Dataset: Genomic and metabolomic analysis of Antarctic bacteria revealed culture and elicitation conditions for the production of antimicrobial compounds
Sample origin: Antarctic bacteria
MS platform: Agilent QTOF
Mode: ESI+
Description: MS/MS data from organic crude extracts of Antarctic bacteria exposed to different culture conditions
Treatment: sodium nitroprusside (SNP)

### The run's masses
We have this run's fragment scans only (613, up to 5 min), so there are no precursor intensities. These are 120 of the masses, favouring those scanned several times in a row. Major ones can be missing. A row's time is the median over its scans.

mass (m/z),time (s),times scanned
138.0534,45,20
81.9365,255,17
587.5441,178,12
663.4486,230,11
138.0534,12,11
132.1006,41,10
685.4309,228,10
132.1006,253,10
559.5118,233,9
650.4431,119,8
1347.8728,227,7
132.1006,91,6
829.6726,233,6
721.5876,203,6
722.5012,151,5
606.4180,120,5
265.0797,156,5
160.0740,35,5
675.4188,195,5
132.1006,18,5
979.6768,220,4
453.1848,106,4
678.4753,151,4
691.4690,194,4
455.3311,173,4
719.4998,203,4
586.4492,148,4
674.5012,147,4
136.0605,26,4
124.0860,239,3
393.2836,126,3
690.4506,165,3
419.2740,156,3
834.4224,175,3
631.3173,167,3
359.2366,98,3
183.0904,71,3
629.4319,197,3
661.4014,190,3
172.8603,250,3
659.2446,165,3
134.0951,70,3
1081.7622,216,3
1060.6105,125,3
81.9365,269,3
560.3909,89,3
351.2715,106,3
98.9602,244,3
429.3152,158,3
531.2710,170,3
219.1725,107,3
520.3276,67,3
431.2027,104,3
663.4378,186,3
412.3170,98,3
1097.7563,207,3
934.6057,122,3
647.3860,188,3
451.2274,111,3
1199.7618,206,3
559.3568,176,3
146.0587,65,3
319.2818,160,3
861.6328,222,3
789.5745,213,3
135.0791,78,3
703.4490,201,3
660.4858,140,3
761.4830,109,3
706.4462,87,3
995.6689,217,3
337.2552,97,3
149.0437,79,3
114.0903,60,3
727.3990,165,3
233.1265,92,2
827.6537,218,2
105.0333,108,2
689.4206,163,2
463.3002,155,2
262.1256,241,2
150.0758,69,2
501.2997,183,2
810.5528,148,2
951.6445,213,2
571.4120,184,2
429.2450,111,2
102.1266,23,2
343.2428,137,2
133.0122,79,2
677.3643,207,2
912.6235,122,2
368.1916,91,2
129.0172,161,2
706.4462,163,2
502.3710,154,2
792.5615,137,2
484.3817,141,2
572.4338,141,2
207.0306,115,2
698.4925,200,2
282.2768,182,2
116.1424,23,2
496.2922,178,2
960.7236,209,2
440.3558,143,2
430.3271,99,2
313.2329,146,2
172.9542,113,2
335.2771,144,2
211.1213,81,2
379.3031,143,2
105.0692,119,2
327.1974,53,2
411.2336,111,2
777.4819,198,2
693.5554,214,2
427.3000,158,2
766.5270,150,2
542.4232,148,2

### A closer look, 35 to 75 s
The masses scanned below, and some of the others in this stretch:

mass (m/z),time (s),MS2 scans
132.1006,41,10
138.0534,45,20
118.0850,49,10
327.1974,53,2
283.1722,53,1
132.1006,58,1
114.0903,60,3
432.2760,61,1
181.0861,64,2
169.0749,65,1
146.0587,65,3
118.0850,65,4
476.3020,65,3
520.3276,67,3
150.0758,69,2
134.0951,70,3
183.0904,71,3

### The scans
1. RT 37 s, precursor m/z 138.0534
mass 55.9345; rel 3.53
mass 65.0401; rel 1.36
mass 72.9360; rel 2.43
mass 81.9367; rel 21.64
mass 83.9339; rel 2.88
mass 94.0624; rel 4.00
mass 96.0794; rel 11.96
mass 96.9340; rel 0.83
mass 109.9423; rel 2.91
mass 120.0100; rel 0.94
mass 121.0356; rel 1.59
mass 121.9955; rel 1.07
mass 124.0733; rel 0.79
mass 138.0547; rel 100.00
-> The ion is C7H8NO2+. A better scan would help confirm this.

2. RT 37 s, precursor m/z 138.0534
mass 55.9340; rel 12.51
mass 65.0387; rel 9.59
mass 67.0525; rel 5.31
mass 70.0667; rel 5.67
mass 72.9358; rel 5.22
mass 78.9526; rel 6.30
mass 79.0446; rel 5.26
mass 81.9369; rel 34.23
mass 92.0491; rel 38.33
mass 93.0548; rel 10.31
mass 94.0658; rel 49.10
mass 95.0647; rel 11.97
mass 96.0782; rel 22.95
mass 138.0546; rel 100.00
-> The ion is C7H8NO2+.

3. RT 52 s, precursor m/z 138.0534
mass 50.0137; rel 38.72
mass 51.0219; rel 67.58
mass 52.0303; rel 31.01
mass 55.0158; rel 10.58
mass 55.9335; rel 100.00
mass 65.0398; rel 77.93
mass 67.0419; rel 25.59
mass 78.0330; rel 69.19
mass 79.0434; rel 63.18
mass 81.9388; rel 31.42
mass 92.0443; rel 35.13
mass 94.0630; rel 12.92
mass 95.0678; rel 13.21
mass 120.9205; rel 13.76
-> The ion is C7H8NO2+.

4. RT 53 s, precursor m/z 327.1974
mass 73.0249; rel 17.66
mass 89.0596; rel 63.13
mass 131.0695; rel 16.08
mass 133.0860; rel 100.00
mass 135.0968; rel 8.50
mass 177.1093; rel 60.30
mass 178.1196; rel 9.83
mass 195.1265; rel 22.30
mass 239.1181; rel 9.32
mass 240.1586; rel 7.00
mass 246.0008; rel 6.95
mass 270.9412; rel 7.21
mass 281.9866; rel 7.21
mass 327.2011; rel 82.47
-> Likely heptaethylene glycol, OCCOCCOCCOCCOCCOCCOCCO (C14H30O8, [M+H]+). Likely class: Organooxygen compounds. A better scan would help confirm this.
Ranked candidates for C14H30O8 [M+H]+:
- heptaethylene glycol, OCCOCCOCCOCCOCCOCCOCCO: 0.86
- something else: 0.14
Peak formulas, by exact mass:
- 89.0596 = C4H9O2+
- 131.0695 = C6H11O3+
- 133.0860 = C6H13O3+ (loss of C8H18O5)
- 327.2011 = C14H31O8+ (precursor)

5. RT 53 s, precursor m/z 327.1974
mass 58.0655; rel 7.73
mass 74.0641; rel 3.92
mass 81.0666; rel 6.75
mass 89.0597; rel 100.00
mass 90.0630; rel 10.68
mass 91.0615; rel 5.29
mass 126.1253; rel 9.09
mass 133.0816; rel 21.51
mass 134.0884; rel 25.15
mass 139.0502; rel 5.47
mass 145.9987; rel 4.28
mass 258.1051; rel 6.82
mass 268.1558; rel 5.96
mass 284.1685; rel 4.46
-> Likely heptaethylene glycol, OCCOCCOCCOCCOCCOCCOCCO (C14H30O8, [M+H]+). Likely class: Organooxygen compounds. A better scan would help confirm this.
Ranked candidates for C14H30O8 [M+H]+:
- heptaethylene glycol, OCCOCCOCCOCCOCCOCCOCCO: 0.86
- something else: 0.14
Peak formulas, by exact mass:
- 89.0597 = C4H9O2+

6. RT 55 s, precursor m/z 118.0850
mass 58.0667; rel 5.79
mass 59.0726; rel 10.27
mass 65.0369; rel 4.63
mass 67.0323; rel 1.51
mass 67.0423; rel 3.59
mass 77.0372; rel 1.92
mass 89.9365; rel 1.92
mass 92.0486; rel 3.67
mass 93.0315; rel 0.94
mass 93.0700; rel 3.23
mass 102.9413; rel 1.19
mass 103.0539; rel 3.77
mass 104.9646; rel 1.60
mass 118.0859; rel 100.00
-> The ion is C5H12NO2+. A better scan would help confirm this.

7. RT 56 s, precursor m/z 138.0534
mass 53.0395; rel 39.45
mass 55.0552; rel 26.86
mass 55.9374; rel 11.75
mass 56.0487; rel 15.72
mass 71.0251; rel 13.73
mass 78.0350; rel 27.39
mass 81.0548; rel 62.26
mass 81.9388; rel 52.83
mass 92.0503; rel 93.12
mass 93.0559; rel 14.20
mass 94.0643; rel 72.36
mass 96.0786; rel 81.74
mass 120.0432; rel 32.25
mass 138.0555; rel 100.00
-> The ion is C7H8NO2+. Likely class: Pyridines and derivatives.
Peak formulas, by exact mass:
- 53.0395 = C4H5+ (loss of C3H3NO2)
- 55.0552 = C4H7+ (loss of C3HNO2)
- 56.0487 = C3H6N+ (loss of C4H2O2)
- 78.0350 = C5H4N+ (loss of C2H4O2)
- 92.0503 = C6H6N+ (loss of CH2O2)
- 94.0643 = C6H8N+ (loss of CO2)
- 120.0432 = C7H6NO+ (loss of H2O)
- 138.0555 = C7H8NO2+ (precursor)

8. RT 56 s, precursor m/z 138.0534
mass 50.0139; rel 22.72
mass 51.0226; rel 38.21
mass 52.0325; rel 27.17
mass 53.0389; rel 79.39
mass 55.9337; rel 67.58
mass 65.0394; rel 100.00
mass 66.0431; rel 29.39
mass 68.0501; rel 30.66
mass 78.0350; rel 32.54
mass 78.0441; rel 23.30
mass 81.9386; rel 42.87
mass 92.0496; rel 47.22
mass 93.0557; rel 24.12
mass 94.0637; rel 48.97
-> The ion is C7H8NO2+. Likely class: Pyridines and derivatives.
Peak formulas, by exact mass:
- 51.0226 = C4H3+ (loss of C3H5NO2)
- 53.0389 = C4H5+ (loss of C3H3NO2)
- 65.0394 = C5H5+ (loss of C2H3NO2)
- 68.0501 = C4H6N+ (loss of C3H2O2)
- 78.0350 = C5H4N+ (loss of C2H4O2)
- 92.0496 = C6H6N+ (loss of CH2O2)
- 94.0637 = C6H8N+ (loss of CO2)

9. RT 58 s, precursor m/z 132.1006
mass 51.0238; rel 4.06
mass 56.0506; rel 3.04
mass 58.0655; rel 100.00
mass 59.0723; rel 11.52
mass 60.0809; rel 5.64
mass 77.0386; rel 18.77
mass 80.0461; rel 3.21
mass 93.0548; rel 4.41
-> C6H14NO2+; most likely C6H13NO2 as [M+H]+. No structure assigned.
Ranked candidates:
- Alanine betaine, CC(C(=O)[O-])[N+](C)(C)C as [M+H]+: 0.29
- (2-methoxy-2-oxoethyl)-trimethylazanium, COC(=O)C[N+](C)(C)C as [M]+: 0.07
- Beta-alanine betaine, C[N+](C)(C)CCC(=O)[O-] as [M+H]+: 0.04
- (3-hydroxy-2-oxopropyl)-trimethylazanium, C[N+](C)(C)CC(=O)CO as [M]+: 0.04
- something else: 0.56
Peak formulas, by exact mass:
- 51.0238 = C4H3+
- 58.0655 = C3H8N+ (loss of C3H6O2)
- 60.0809 = C3H10N+ (loss of C3H4O2)

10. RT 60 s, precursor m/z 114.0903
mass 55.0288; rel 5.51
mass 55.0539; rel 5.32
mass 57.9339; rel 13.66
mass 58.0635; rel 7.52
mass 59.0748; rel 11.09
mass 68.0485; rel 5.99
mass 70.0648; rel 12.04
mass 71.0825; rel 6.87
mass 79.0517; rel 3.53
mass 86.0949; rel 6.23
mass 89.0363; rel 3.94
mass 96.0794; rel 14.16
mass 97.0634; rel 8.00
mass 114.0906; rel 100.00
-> C6H12NO+; most likely C6H11NO as [M+H]+. No structure assigned.
Peak formulas, by exact mass:
- 55.0539 = C4H7+ (loss of C2H5NO)
- 58.0635 = C3H8N+ (loss of C3H4O)
- 68.0485 = C4H6N+ (loss of C2H6O)
- 70.0648 = C4H8N+ (loss of C2H4O)
- 86.0949 = C5H12N+ (loss of CO)
- 96.0794 = C6H10N+ (loss of H2O)
- 97.0634 = C6H9O+ (loss of NH3)
- 114.0906 = C6H12NO+ (precursor)

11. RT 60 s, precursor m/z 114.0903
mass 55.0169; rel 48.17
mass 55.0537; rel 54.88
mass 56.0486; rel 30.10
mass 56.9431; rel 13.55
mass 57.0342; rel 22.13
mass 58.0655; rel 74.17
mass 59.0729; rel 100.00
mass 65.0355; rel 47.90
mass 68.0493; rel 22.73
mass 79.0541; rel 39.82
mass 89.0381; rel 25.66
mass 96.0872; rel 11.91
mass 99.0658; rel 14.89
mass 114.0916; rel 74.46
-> C6H12NO+; most likely C6H11NO as [M+H]+. No structure assigned.
Ranked candidates for C6H11NO [M+H]+:
- 1-amino-2-methylpent-1-en-3-one, CCC(=O)C(C)=CN: 0.05
- N-methoxy-3-methylbut-2-en-1-imine, CON=CC=C(C)C: 0.04
- 1-(methylamino)pent-1-en-3-one, CCC(=O)C=CNC: 0.04
- (NE)-N-(2-methylpent-1-en-3-ylidene)hydroxylamine, C=C(C)C(CC)=NO: 0.03
- something else: 0.84
Peak formulas, by exact mass:
- 55.0169 = C3H3O+ (loss of C3H9N)
- 55.0537 = C4H7+ (loss of C2H5NO)
- 56.0486 = C3H6N+ (loss of C3H6O)
- 57.0342 = C3H5O+ (loss of C3H7N)
- 58.0655 = C3H8N+ (loss of C3H4O)
- 68.0493 = C4H6N+ (loss of C2H6O)
- 79.0541 = C6H7+ (loss of H2O + NH3)
- 114.0916 = C6H12NO+ (precursor)

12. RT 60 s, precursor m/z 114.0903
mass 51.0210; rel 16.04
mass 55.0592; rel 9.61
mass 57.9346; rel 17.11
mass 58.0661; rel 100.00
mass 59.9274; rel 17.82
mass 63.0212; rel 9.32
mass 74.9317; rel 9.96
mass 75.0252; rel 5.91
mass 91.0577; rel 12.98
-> C6H12NO+; most likely C6H11NO as [M+H]+. No structure assigned. A better scan would help confirm this.
Peak formulas, by exact mass:
- 58.0661 = C3H8N+ (loss of C3H4O)

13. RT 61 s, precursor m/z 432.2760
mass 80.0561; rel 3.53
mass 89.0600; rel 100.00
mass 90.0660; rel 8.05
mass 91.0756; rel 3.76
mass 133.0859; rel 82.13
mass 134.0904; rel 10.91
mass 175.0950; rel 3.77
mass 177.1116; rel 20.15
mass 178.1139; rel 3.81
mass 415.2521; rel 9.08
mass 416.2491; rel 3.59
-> Likely Nonaethylene glycol, OCCOCCOCCOCCOCCOCCOCCOCCOCCO (C18H38O10, [M+NH4]+). Likely class: Organooxygen compounds.
Ranked candidates for C18H38O10 [M+NH4]+:
- Nonaethylene glycol, OCCOCCOCCOCCOCCOCCOCCOCCOCCO: 0.86
- something else: 0.14
Peak formulas, by exact mass:
- 89.0600 = C4H9O2+
- 133.0859 = C6H13O3+
- 177.1116 = C8H17O4+
- 415.2521 = C18H39O10+ (loss of NH3)

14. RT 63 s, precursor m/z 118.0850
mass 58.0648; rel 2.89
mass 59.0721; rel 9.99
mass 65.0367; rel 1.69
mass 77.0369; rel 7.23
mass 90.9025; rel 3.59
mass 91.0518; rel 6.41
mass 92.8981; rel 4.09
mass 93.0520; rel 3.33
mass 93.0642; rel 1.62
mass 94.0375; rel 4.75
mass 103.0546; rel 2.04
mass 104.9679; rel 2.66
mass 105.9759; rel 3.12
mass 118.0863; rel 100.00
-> The ion is C5H12NO2+. A better scan would help confirm this.

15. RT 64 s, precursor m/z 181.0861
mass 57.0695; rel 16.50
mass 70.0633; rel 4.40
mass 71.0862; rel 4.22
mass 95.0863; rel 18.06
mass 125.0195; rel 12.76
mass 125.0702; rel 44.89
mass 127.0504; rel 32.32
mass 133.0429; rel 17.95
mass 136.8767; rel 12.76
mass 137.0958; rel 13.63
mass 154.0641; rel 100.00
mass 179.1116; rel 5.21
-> Mass differences fit CO2 to 137.0958, C3H2O3 to 95.0863. Low-mass fragments fit 95.0863 C7H11+, 57.0695 C4H9+.

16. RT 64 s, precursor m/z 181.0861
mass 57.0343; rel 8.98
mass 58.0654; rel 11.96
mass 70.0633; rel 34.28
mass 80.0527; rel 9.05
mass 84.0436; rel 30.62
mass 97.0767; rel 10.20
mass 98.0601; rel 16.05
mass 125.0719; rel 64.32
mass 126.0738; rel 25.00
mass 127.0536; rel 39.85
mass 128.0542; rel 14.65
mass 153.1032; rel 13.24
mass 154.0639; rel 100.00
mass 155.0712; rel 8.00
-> Mass differences fit 3 H2O to 127.0536. Low-mass fragments fit 125.0719 C6H9N2O+, 58.0654 C3H8N+, 57.0343 C3H5O+.

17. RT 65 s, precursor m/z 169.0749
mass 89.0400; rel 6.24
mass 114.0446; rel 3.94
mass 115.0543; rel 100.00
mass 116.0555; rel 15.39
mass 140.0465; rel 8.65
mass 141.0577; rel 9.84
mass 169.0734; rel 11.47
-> Tentatively Norharman, c1ccc2c(c1)[nH]c1cnccc12 (C11H8N2, [M+H]+). Likely class: Indoles and derivatives.
Ranked candidates for C11H8N2 [M+H]+:
- Norharman, c1ccc2c(c1)[nH]c1cnccc12: 0.59
- 5-Carboline, c1ccc2c(c1)[nH]c1ccncc12: 0.05
- something else: 0.36
Peak formulas, by exact mass:
- 115.0543 = C9H7+ (loss of C2H2N2)

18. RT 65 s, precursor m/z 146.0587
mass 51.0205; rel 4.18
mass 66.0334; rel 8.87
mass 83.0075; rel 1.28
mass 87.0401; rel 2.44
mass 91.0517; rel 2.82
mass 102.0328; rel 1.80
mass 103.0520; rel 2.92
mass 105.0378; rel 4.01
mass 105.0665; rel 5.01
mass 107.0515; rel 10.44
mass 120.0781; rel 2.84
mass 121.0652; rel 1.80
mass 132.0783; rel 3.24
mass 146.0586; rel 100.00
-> Best ion formula, uncertain: C9H8NO+. A better scan would help confirm this.

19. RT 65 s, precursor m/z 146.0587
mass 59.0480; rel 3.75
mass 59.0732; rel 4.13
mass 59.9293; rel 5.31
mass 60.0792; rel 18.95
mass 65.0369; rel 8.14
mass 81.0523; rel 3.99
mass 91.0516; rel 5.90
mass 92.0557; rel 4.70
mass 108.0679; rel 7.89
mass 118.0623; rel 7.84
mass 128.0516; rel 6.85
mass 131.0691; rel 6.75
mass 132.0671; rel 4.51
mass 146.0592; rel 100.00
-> The ion is C9H8NO+. A better scan would help confirm this.

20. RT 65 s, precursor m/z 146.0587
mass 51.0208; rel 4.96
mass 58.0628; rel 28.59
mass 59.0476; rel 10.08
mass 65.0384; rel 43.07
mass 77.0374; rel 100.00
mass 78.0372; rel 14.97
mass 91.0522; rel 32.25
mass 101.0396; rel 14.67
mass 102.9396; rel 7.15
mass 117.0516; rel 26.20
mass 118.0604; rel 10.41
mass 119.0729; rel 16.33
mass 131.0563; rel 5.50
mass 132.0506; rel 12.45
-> The ion is C9H8NO+. A better scan would help confirm this.
Peak formulas, by exact mass:
- 65.0384 = C5H5+ (loss of C4H3NO)
- 77.0374 = C6H5+ (loss of C3H3NO)
- 101.0396 = C8H5+ (loss of CH3NO)

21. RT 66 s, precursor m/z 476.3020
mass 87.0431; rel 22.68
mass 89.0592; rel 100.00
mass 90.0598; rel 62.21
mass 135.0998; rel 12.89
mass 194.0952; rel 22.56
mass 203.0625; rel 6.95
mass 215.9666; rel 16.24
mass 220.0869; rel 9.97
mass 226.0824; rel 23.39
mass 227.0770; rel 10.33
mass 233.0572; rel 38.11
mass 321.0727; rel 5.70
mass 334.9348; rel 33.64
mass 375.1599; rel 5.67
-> Best ion formula, uncertain: C20H46NO11+. A better scan would help confirm this.
Peak formulas, by exact mass:
- 87.0431 = C4H7O2+
- 89.0592 = C4H9O2+
- 135.0998 = C6H15O3+
- 194.0952 = C14H12N+
- 227.0770 = C7H15O8+

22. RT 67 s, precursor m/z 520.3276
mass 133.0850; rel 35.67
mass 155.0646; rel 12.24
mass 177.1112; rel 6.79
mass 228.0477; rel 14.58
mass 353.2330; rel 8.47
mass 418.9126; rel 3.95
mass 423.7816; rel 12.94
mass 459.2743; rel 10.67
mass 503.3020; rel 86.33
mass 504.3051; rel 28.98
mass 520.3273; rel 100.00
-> Likely undecaethylene glycol, OCCOCCOCCOCCOCCOCCOCCOCCOCCOCCOCCO (C22H46O12, [M+NH4]+). Likely class: Organooxygen compounds.
Ranked candidates for C22H46O12 [M+NH4]+:
- undecaethylene glycol, OCCOCCOCCOCCOCCOCCOCCOCCOCCOCCOCCO: 0.79
- something else: 0.21
Peak formulas, by exact mass:
- 133.0850 = C6H13O3+
- 177.1112 = C8H17O4+
- 228.0477 = C9H10NO6+
- 459.2743 = C20H43O11+ (loss of C2H7NO)
- 503.3020 = C22H47O12+ (loss of NH3)
- 520.3273 = C22H50NO12+ (precursor)

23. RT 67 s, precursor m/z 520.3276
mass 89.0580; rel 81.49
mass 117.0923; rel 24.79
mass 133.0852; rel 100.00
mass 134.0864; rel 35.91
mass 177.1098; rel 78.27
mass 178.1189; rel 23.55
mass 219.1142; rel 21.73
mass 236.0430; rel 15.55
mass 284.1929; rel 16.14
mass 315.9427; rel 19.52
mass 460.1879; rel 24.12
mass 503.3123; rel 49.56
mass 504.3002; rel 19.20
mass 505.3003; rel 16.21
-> Likely undecaethylene glycol, OCCOCCOCCOCCOCCOCCOCCOCCOCCOCCOCCO (C22H46O12, [M+NH4]+). Likely class: Organooxygen compounds.
Ranked candidates for C22H46O12 [M+NH4]+:
- undecaethylene glycol, OCCOCCOCCOCCOCCOCCOCCOCCOCCOCCOCCO: 0.90
- something else: 0.10
Peak formulas, by exact mass:
- 89.0580 = C4H9O2+
- 133.0852 = C6H13O3+
- 177.1098 = C8H17O4+
- 219.1142 = C17H15+
- 504.3002 = C21H46NO12+ (loss of CH4)

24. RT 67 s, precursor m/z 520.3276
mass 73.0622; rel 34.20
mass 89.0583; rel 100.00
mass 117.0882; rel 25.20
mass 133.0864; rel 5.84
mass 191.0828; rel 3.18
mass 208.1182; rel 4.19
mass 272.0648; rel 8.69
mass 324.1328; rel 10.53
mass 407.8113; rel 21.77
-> Likely undecaethylene glycol, OCCOCCOCCOCCOCCOCCOCCOCCOCCOCCOCCO (C22H46O12, [M+NH4]+).
Ranked candidates for C22H46O12 [M+NH4]+:
- undecaethylene glycol, OCCOCCOCCOCCOCCOCCOCCOCCOCCOCCOCCO: 0.84
- something else: 0.16
Peak formulas, by exact mass:
- 89.0583 = C4H9O2+
- 133.0864 = C6H13O3+
- 208.1182 = C8H18NO5+

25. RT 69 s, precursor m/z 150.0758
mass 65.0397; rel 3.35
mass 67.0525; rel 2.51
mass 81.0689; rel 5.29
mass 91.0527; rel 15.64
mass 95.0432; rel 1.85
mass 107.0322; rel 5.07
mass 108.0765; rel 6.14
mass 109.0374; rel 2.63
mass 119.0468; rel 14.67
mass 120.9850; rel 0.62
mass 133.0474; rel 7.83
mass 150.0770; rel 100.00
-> Best ion formula, uncertain: C6H8N5+. A better scan would help confirm this.

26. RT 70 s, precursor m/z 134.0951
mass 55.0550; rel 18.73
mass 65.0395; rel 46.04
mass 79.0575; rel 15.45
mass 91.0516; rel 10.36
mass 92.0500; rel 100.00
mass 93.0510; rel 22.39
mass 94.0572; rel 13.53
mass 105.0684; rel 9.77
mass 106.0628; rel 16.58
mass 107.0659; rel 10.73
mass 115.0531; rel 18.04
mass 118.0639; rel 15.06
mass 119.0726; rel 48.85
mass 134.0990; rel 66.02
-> Mass differences fit C2H4 to 106.0628. Formula candidates: C9H12N+, score 0.71. If right, neutral C9H11N, [M+H]+. Under C9H12N+: assigned product ions: 118.0639 C8H8N+, 105.0684 C8H9+, 92.0500 C6H6N+, 65.0395 C5H5+, 55.0550 C4H7+. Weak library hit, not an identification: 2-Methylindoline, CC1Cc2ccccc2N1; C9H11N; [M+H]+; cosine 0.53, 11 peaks.

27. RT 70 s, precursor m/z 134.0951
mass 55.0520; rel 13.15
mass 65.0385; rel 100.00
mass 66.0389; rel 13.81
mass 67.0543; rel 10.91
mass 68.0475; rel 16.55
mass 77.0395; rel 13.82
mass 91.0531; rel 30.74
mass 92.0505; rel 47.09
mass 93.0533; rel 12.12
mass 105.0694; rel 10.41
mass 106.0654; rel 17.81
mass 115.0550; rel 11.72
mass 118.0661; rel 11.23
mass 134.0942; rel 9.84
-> C9H12N+; most likely C9H11N as [M+H]+. No structure assigned.
Peak formulas, by exact mass:
- 65.0385 = C5H5+ (loss of C4H7N)
- 67.0543 = C5H7+ (loss of C4H5N)
- 77.0395 = C6H5+ (loss of C3H7N)
- 91.0531 = C7H7+ (loss of C2H5N)
- 92.0505 = C6H6N+ (loss of C3H6)
- 105.0694 = C8H9+ (loss of CH3N)
- 106.0654 = C7H8N+ (loss of C2H4)
- 118.0661 = C8H8N+ (loss of CH4)

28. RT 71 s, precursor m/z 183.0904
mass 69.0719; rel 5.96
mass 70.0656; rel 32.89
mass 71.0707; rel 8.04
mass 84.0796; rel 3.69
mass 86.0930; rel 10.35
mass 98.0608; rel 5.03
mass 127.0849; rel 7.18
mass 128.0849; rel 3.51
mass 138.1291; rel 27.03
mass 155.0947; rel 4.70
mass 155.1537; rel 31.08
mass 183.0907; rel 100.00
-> The ion is C12H11N2+. A better scan would help confirm this.

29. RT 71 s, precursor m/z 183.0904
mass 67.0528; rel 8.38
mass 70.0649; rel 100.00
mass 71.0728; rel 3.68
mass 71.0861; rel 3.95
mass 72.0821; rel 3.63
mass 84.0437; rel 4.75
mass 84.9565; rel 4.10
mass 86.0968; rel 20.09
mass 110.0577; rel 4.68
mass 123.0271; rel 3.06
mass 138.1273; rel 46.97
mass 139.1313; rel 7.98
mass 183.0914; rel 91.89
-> The ion is C12H11N2+. A better scan would help confirm this.

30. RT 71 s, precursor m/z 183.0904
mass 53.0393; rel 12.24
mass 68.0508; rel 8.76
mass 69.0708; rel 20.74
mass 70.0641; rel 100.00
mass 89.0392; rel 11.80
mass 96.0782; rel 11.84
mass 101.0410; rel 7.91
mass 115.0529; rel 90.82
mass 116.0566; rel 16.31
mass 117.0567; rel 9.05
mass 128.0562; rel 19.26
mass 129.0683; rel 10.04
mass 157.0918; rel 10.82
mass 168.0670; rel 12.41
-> C12H11N2+; most likely C12H10N2 as [M+H]+. No structure assigned.

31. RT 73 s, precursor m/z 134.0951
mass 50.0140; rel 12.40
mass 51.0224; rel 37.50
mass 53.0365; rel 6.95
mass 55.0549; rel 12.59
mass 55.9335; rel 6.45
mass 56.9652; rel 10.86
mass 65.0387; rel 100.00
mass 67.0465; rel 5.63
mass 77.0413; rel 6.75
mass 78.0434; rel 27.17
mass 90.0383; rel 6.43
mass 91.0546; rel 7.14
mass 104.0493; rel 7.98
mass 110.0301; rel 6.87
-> The ion is C9H12N+.
Peak formulas, by exact mass:
- 51.0224 = C4H3+ (loss of C5H9N)
- 55.0549 = C4H7+ (loss of C5H5N)
- 65.0387 = C5H5+ (loss of C4H7N)
- 91.0546 = C7H7+ (loss of C2H5N)
- 104.0493 = C7H6N+ (loss of C2H6)

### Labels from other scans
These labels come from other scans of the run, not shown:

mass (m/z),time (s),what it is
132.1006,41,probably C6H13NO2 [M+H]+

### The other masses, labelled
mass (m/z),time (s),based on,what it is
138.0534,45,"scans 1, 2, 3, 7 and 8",probably C7H8NO2+
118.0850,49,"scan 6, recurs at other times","probably C5H12NO2+ (perhaps background, or a peak's tail)"
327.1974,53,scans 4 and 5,"likely heptaethylene glycol, C14H30O8 [M+H]+, usually a lab contaminant"
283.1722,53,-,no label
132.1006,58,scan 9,probably C6H13NO2 [M+H]+
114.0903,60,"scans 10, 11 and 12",probably C6H11NO [M+H]+
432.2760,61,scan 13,"likely Nonaethylene glycol, C18H38O10 [M+NH4]+, usually a lab contaminant"
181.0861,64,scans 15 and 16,no label
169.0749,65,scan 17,"tentatively Norharman, C11H8N2 [M+H]+"
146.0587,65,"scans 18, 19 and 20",tentatively C9H8NO+
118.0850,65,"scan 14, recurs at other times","probably C5H12NO2+ (perhaps background, or a peak's tail)"
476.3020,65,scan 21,tentatively C20H46NO11+
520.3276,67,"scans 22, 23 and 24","likely undecaethylene glycol, C22H46O12 [M+NH4]+, usually a lab contaminant"
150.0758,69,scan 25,tentatively C6H8N5+
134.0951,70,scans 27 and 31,probably C9H11N [M+H]+
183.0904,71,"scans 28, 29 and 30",probably C12H10N2 [M+H]+